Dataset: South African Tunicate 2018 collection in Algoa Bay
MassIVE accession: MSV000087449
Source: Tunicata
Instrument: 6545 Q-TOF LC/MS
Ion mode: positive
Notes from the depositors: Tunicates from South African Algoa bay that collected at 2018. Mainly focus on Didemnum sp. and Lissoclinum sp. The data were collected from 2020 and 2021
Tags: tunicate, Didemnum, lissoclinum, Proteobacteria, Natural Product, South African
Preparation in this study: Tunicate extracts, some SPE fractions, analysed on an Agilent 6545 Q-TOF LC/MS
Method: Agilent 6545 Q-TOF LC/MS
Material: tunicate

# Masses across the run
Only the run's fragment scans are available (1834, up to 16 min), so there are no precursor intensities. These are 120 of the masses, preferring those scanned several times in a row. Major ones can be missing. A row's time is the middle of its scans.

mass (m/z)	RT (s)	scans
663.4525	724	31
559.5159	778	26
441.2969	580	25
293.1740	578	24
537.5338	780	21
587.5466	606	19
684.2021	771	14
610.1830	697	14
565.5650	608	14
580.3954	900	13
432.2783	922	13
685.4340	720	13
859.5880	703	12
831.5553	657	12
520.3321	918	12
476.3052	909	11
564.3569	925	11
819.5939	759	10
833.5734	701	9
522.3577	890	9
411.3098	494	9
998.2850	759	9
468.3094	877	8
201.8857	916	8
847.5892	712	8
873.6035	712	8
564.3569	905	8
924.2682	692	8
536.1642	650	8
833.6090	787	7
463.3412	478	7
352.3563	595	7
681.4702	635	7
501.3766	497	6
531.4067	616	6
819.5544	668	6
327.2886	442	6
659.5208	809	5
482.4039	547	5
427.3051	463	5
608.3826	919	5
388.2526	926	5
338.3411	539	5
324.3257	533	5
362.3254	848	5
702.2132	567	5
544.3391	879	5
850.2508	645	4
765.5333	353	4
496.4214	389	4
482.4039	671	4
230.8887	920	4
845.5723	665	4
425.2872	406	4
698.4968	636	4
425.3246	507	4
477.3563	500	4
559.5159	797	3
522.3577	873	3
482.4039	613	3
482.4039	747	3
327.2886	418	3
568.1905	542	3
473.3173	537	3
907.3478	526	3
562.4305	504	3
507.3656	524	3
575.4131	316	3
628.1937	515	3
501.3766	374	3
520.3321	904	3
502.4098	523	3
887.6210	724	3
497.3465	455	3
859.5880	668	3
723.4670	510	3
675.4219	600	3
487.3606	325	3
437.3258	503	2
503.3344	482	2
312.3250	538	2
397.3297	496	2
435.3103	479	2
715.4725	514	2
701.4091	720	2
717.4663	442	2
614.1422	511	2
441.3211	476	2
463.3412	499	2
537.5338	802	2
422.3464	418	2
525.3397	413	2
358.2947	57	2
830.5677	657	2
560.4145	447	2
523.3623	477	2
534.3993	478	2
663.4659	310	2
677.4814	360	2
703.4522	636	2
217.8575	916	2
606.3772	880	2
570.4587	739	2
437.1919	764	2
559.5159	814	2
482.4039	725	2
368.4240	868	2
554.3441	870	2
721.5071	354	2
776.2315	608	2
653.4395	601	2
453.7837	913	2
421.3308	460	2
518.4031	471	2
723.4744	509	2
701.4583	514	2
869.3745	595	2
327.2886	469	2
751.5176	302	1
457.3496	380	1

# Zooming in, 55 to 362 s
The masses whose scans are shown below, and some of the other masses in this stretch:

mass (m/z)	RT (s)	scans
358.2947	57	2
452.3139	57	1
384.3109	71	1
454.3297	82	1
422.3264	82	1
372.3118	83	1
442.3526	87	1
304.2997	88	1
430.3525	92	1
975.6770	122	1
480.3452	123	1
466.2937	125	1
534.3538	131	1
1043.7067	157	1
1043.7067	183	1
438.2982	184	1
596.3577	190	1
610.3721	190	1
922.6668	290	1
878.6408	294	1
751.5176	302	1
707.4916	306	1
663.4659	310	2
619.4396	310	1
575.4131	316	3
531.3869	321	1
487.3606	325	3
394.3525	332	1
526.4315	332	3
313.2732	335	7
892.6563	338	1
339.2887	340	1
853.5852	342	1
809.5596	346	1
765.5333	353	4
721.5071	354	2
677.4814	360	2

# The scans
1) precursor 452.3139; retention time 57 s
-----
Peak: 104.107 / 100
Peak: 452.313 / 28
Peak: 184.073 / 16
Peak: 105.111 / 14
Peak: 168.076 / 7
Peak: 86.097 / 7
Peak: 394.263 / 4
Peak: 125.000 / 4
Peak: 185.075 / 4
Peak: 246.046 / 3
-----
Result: Tentative composition C22H47NO6P+. This spectrum alone may not be enough to confirm it. Estimated probability 0.62.
Assigned peaks: 86.097: C5H12N+; 104.107: C5H14NO+; 125.000: C2H6O4P+; 184.073: C5H15NO4P+; 452.313: precursor

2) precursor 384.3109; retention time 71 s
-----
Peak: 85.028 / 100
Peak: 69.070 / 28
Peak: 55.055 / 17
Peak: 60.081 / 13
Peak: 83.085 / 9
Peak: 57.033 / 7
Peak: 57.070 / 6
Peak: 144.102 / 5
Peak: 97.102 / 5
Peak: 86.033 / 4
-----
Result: The ion is C22H42NO4+. Estimated probability 1.00. Likely class: Fatty Acyls.
Assigned peaks: 55.055: C4H7+; 57.033: C3H5O+; 57.070: C4H9+; 60.081: C3H10N+; 69.070: C5H9+; 83.085: C6H11+; 85.028: C4H5O2+; 97.102: C7H13+; 144.102: C7H14NO2+

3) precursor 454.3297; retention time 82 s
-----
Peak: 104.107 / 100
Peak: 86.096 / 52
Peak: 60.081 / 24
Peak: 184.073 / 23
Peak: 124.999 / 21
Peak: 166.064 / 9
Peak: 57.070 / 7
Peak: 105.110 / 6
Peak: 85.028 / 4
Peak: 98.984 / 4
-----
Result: Likely the lipid LPC O-14:0 (C22H48NO6P, [M+H]+). Estimated probability 0.80.
Assigned peaks: 57.070: C4H9+; 60.081: C3H10N+; 85.028: C4H5O2+; 86.096: C5H12N+; 98.984: H4O4P+; 104.107: C5H14NO+; 184.073: C5H15NO4P+

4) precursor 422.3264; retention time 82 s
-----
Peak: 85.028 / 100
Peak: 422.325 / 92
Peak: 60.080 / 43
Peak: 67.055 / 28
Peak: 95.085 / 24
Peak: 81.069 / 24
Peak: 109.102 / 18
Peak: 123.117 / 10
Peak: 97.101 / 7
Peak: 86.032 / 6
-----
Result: The ion is C25H44NO4+. Estimated probability 1.00.
Assigned peaks: 60.080: C3H10N+; 67.055: C5H7+; 81.069: C6H9+; 85.028: C4H5O2+; 95.085: C7H11+; 97.101: C7H13+; 109.102: C8H13+; 123.117: C9H15+; 422.325: precursor

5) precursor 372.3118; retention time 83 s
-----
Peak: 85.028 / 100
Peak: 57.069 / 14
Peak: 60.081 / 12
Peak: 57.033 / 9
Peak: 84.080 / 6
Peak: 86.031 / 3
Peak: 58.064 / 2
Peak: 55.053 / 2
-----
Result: C21H41NO4, seen as [M+H]+: CAR 14:0.
Assigned peaks: 57.033: C3H5O+; 57.069: C4H9+; 60.081: C3H10N+; 84.080: C5H10N+; 85.028: C4H5O2+

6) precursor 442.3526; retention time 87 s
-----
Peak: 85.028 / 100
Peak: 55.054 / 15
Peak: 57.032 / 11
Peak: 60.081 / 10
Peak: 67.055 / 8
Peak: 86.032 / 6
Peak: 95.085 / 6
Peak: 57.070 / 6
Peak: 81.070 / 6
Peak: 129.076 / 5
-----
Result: Lipid: CAR 18:1;O (C25H47NO5, [M+H]+).
Assigned peaks: 55.054: C4H7+; 57.070: C4H9+; 60.081: C3H10N+; 81.070: C6H9+; 85.028: C4H5O2+; 95.085: C7H11+

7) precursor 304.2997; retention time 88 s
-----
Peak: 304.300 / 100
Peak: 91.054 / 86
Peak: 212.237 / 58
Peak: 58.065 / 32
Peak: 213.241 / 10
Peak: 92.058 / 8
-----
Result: The ion is C21H38N+. Estimated probability 1.00. Likely class: Benzene and substituted derivatives.
Assigned peaks: 58.065: C3H8N+; 91.054: C7H7+; 212.237: C14H30N+ (loss of C7H8); 304.300: precursor

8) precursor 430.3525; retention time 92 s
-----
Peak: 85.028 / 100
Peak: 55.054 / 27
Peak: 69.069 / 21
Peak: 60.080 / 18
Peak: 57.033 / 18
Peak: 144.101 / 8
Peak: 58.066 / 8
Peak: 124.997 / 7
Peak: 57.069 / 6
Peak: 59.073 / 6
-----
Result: acylcarnitine; CAR 17:0;O; C24H47NO5; [M+H]+.
Assigned peaks: 55.054: C4H7+; 57.033: C3H5O+; 57.069: C4H9+; 58.066: C3H8N+; 60.080: C3H10N+; 69.069: C5H9+; 85.028: C4H5O2+; 144.101: C7H14NO2+

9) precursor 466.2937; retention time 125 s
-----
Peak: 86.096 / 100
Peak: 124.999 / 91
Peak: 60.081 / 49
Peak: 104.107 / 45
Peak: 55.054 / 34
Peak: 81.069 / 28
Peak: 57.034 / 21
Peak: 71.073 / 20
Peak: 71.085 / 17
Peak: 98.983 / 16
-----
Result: A weak lead: LPC 14:1, C22H44NO7P, [M+H]+. Estimated probability 0.70.
Assigned peaks: 55.054: C4H7+; 57.034: C3H5O+; 60.081: C3H10N+; 71.085: C5H11+; 81.069: C6H9+; 86.096: C5H12N+; 104.107: C5H14NO+; 124.999: C2H6O4P+

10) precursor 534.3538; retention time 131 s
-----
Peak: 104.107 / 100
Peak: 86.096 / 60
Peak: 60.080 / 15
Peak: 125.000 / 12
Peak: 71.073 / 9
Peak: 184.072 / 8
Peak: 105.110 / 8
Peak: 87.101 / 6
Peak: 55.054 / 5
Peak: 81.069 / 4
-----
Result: C25H54NNaO7P+; most likely C25H54NO7P as [M+Na]+. No structure assigned. Estimated probability 0.88. Likely class: Glycerophospholipids.
Assigned peaks: 55.054: C4H7+; 60.080: C3H10N+; 81.069: C6H9+; 86.096: C5H12N+; 104.107: C5H14NO+
Candidates for C25H54NO7P [M+Na]+, with the chance of each: 1-O-(2-methoxyhexadecyl)-glycerol-3-phosphocholine, CCCCCCCCCCCCCCC(COCC(O)COP(=O)([O-])OCC[N+](C)(C)C)OC 0.48; CCCCCCCCCCCCCCC(O)COCC(COP(=O)([O-])OCC[N+](C)(C)C)OC 0.05; CCCCCCCCCCCCCCCC(C)(O)OCC(O)COP(=O)([O-])OCC[N+](C)(C)C 0.03; something else 0.44

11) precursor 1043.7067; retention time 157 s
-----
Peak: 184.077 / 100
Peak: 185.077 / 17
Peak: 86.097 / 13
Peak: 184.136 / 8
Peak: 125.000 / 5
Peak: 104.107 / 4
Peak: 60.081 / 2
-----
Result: Likely the lipid LPC 18:1 (C26H52NO7P, [2M+H]+). Another ion of the same compound would help confirm this. Estimated probability 0.84.
Assigned peaks: 86.097: C5H12N+; 104.107: C5H14NO+; 125.000: C2H6O4P+; 184.077: C12H10NO+; 185.077: C4H13N2O6+

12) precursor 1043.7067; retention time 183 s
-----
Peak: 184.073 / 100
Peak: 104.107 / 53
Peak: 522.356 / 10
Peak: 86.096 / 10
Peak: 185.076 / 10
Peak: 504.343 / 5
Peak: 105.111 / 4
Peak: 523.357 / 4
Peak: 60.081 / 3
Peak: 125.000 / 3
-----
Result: The ion is C52H105N2O14P2+. Estimated probability 0.99. Likely class: Glycerophospholipids.
Assigned peaks: 86.096: C5H12N+; 104.107: C5H14NO+; 184.073: C5H15NO4P+; 504.343: C26H51NO6P+

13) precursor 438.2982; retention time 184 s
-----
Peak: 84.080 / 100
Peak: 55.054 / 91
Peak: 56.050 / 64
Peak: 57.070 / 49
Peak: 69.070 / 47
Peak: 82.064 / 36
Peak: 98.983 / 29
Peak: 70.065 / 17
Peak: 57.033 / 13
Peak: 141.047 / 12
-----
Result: A weak lead: LPE O-16:1, C21H44NO6P, [M+H]+. A better scan would help confirm this. Estimated probability 0.69.
Assigned peaks: 55.054: C4H7+; 56.050: C3H6N+; 57.033: C3H5O+; 57.070: C4H9+; 69.070: C5H9+; 70.065: C4H8N+; 84.080: C5H10N+; 98.983: H4O4P+

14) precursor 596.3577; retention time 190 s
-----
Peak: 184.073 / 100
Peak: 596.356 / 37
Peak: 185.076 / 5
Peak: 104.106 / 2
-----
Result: Likely the lipid PC 20:1;O2 (C28H54NO10P, [M+H]+). Estimated probability 0.76.
Assigned peaks: 184.073: C5H15NO4P+; 596.356: precursor

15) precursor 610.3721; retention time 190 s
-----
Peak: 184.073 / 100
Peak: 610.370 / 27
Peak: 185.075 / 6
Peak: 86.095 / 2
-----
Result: The ion is C29H57NO10P+. Estimated probability 0.99. Likely class: Glycerophospholipids.
Assigned peaks: 184.073: C5H15NO4P+; 610.370: precursor

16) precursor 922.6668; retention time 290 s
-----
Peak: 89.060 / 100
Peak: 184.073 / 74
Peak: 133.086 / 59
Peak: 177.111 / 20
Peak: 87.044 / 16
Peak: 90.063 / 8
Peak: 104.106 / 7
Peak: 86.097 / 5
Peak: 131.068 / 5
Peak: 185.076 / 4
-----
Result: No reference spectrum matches. Formula: undetermined. Low-mass fragments fit 89.060 C4H9O2+, 87.044 C4H7O2+, 86.097 C5H12N+.

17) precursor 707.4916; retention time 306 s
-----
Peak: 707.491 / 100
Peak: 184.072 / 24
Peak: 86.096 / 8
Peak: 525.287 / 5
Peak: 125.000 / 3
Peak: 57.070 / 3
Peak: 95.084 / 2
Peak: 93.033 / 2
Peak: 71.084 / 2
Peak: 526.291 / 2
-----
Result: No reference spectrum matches. Formula: undetermined. Low-mass fragments fit 86.096 C5H12N+, 57.070 C4H9+.

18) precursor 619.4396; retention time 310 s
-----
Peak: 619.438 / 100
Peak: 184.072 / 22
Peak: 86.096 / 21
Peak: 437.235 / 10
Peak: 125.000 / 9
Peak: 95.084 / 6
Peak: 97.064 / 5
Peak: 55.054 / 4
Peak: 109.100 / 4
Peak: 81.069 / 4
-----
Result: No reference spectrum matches. Formula: undetermined. Low-mass fragments fit 86.096 C5H12N+, 55.054 C4H7+.

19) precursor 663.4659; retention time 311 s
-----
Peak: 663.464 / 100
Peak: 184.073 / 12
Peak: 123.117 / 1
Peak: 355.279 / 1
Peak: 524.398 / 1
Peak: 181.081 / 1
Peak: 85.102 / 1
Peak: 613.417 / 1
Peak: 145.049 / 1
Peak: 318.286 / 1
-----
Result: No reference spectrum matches. Formula: undetermined. Low-mass fragments fit 123.117 C9H15+, 85.102 C6H13+.

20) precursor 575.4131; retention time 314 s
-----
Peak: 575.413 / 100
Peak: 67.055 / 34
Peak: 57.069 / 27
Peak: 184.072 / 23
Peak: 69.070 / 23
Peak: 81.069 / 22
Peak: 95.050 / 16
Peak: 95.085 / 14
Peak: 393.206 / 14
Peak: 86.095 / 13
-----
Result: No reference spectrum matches. Formula: undetermined. Low-mass fragments fit 95.085 C7H11+, 95.050 C6H7O+, 81.069 C6H9+, 69.070 C5H9+, 67.055 C5H7+, 57.069 C4H9+.

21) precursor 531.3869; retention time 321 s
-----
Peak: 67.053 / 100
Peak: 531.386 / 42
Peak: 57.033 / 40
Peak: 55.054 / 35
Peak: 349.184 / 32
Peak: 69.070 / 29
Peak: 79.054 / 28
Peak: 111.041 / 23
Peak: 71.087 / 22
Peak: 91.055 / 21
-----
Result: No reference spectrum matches. Formula: undetermined. Low-mass fragments fit 91.055 C7H7+, 79.054 C6H7+, 69.070 C5H9+, 67.053 C5H7+, 57.033 C3H5O+, 55.054 C4H7+.

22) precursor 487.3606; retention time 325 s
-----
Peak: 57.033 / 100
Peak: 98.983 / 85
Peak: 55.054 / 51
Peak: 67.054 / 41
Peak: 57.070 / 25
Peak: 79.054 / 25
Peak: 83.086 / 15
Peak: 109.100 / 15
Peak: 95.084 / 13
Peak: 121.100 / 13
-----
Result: Tentative composition C25H52NaO7+. Another ion of the same compound would help confirm this. Estimated probability 0.69.
Assigned peaks: 55.054: C4H7+; 57.033: C3H5O+; 57.070: C4H9+; 67.054: C5H7+; 79.054: C6H7+; 83.086: C6H11+

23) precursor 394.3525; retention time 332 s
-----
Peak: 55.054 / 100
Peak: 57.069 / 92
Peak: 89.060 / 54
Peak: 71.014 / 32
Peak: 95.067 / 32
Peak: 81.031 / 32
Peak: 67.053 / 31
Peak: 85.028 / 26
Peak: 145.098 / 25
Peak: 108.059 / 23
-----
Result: C21H48NO5+; most likely C21H44O5 as [M+NH4]+. No structure assigned. Estimated probability 0.91. Likely class: Organooxygen compounds. A better scan would help confirm this.
Assigned peaks: 55.054: C4H7+; 57.069: C4H9+; 71.014: C3H3O2+; 85.028: C4H5O2+
Candidates for C21H44O5 [M+NH4]+, with the chance of each: 2-[2-[2-(2-tridecoxyethoxy)ethoxy]ethoxy]ethanol, CCCCCCCCCCCCCOCCOCCOCCOCCO 0.12; 2-[2-[2-(2-tridecan-7-yloxyethoxy)ethoxy]ethoxy]ethanol, CCCCCCC(CCCCCC)OCCOCCOCCOCCO 0.06; CCCCCCCCCCCC(C)OCCOCCOCCOCCO (in silico) 0.04; something else 0.78

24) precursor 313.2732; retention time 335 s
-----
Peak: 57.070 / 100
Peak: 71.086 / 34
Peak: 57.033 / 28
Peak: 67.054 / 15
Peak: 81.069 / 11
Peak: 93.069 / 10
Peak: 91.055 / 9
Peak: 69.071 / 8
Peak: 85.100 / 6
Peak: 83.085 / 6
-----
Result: Likely the lipid MG 16:0 (C19H38O4, [M+H-H2O]+). Estimated probability 0.87.
Assigned peaks: 57.033: C3H5O+; 57.070: C4H9+; 67.054: C5H7+; 69.071: C5H9+; 71.086: C5H11+; 81.069: C6H9+; 83.085: C6H11+; 91.055: C7H7+; 93.069: C7H9+

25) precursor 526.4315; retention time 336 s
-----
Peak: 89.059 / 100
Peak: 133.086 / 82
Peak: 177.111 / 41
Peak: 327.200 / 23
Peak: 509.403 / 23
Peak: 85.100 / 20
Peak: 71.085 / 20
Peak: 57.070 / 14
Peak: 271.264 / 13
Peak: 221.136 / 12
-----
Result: C27H60NO8+; most likely C27H56O8 as [M+NH4]+. No structure assigned. Estimated probability 0.89. Likely class: Organooxygen compounds.
Assigned peaks: 57.070: C4H9+; 71.085: C5H11+; 85.100: C6H13+; 271.264: C17H35O2+; 327.200: C14H31O8+; 509.403: C27H57O8+ (loss of NH3)
Candidates for C27H56O8 [M+NH4]+, with the chance of each: CCCCCCCCCCCCCOCCOCCOCCOCCOCCOCCOCCO 0.19; CCCCCCCCCCCC(C)OCCOCCOCCOCCOCCOCCOCCO (in silico) 0.10; something else 0.71

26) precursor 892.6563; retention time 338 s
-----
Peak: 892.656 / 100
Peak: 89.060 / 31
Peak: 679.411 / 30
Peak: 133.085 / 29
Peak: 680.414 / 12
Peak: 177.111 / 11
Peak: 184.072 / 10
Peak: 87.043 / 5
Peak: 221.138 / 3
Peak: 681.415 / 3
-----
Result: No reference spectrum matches. Formula: undetermined. Low-mass fragments fit 89.060 C4H9O2+, 87.043 C4H7O2+.

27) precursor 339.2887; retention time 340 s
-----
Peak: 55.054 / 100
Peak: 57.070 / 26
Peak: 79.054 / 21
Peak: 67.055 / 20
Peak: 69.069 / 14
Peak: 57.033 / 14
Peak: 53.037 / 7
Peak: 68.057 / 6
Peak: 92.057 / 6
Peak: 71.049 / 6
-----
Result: C21H39O3+; most likely C21H38O3 as [M+H]+. No structure assigned. Estimated probability 0.79.
Assigned peaks: 55.054: C4H7+; 57.033: C3H5O+; 57.070: C4H9+; 67.055: C5H7+; 69.069: C5H9+; 71.049: C4H7O+; 79.054: C6H7+
Candidates for C21H38O3 [M+H]+, with the chance of each: Glycidyl oleate, CCCCCCCCC=CCCCCCCCC(=O)OCC1CO1 0.30; something else 0.70

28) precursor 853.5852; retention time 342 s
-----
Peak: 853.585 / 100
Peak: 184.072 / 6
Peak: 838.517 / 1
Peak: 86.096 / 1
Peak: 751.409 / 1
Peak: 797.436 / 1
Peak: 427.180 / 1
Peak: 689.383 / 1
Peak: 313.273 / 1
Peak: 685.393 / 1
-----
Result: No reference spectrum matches. Formula: undetermined. Low-mass fragments fit 86.096 C5H12N+.

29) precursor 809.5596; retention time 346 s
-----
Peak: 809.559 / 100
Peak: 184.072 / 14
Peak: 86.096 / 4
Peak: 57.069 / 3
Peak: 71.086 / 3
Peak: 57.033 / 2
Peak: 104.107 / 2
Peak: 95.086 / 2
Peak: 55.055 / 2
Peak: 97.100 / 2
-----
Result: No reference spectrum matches. Formula: undetermined. Low-mass fragments fit 104.107 C5H14NO+, 97.100 C7H13+, 95.086 C7H11+, 86.096 C5H12N+, 71.086 C5H11+, 57.069 C4H9+, 57.033 C3H5O+, 55.055 C4H7+.

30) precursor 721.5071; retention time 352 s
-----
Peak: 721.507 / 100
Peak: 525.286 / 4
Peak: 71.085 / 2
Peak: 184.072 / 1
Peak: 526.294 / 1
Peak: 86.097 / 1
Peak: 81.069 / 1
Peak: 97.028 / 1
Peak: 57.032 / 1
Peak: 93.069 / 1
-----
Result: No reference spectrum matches. Formula: undetermined. Low-mass fragments fit 93.069 C7H9+, 86.097 C5H12N+, 71.085 C5H11+.

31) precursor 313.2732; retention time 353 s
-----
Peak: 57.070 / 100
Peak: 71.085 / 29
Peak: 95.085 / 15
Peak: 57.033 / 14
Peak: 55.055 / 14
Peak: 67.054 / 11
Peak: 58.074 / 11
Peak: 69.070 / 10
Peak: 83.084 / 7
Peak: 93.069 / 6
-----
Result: Likely the lipid MG 16:0 (C19H38O4, [M+H-H2O]+). Estimated probability 0.88.
Assigned peaks: 55.055: C4H7+; 57.033: C3H5O+; 57.070: C4H9+; 67.054: C5H7+; 69.070: C5H9+; 71.085: C5H11+; 93.069: C7H9+; 95.085: C7H11+

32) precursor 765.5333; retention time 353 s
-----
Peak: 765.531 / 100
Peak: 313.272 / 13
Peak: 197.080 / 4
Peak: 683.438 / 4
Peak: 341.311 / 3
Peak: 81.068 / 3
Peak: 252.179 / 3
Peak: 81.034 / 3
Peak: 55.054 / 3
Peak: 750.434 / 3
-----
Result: Tentative composition C38H78NaO13+. Another ion of the same compound would help confirm this.

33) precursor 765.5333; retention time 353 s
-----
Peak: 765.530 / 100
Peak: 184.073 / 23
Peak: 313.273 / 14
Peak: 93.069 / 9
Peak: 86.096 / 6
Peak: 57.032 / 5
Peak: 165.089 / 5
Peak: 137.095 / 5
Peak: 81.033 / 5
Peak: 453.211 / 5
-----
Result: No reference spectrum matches. Formula: undetermined. Low-mass fragments fit 93.069 C7H9+, 86.096 C5H12N+.

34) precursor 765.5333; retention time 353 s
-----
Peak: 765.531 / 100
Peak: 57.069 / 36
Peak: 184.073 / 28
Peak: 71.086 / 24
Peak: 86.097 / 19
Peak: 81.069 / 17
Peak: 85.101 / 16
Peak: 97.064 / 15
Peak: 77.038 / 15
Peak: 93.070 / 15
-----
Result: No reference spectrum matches. Formula: undetermined. Low-mass fragments fit 93.070 C7H9+, 86.097 C5H12N+, 85.101 C6H13+, 81.069 C6H9+, 77.038 C6H5+, 71.086 C5H11+, 57.069 C4H9+.

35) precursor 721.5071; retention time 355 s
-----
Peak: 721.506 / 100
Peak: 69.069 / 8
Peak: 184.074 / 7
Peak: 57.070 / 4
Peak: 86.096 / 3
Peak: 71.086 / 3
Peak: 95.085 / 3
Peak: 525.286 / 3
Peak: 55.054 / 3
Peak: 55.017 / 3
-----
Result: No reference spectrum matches. Formula: undetermined. Low-mass fragments fit 95.085 C7H11+, 86.096 C5H12N+, 71.086 C5H11+, 57.070 C4H9+, 55.054 C4H7+.

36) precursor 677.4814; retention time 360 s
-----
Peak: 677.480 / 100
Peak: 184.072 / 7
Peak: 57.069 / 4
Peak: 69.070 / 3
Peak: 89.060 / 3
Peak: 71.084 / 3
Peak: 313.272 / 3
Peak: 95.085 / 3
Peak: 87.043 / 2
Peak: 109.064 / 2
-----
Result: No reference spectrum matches. Formula candidates: C34H70NaO11+ 0.08. Low-mass fragments fit 89.060 C4H9O2+, 87.043 C4H7O2+, 69.070 C5H9+, 57.069 C4H9+.

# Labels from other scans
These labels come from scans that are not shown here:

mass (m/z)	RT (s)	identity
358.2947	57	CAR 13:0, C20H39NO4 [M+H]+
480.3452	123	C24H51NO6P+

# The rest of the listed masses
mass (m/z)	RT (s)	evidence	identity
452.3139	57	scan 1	tentatively C22H47NO6P+
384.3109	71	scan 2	C22H42NO4+
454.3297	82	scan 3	likely LPC O-14:0, C22H48NO6P [M+H]+
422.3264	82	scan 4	C25H44NO4+
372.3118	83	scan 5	putatively CAR 14:0, C21H41NO4 [M+H]+
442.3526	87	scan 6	CAR 18:1;O, C25H47NO5 [M+H]+
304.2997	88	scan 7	C21H38N+
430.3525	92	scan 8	CAR 17:0;O, C24H47NO5 [M+H]+
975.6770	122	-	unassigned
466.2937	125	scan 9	tentatively LPC 14:1, C22H44NO7P [M+H]+
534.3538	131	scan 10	probably C25H54NO7P [M+Na]+
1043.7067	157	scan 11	likely LPC 18:1, C26H52NO7P [2M+H]+
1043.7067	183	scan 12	C52H105N2O14P2+
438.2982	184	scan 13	tentatively LPE O-16:1, C21H44NO6P [M+H]+
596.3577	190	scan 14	likely PC 20:1;O2, C28H54NO10P [M+H]+
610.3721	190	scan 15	C29H57NO10P+
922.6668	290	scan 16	unassigned
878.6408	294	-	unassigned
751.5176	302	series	probably an ethoxylated polymer, in a series with steps of C2H4O
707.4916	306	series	probably an ethoxylated polymer, in a series with steps of C2H4O
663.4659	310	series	probably an ethoxylated polymer, in a series with steps of C2H4O
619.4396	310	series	probably an ethoxylated polymer, in a series with steps of C2H4O
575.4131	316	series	probably an ethoxylated polymer, in a series with steps of C2H4O
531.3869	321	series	probably an ethoxylated polymer, in a series with steps of C2H4O
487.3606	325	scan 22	tentatively C25H52NaO7+, in a PEG-type series, so probably a contaminant
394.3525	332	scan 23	probably C21H44O5 [M+NH4]+
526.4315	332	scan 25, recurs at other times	probably C27H56O8 [M+NH4]+ (perhaps background, or a peak's tail)
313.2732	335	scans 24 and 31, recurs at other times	likely MG 16:0, C19H38O4 [M+H-H2O]+ (perhaps background, or a peak's tail)
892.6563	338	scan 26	unassigned
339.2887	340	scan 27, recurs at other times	probably C21H38O3 [M+H]+ (perhaps background, or a peak's tail)
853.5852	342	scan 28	unassigned
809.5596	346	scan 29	unassigned
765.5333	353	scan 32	tentatively C38H78NaO13+
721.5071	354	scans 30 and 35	unassigned
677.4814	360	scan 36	unassigned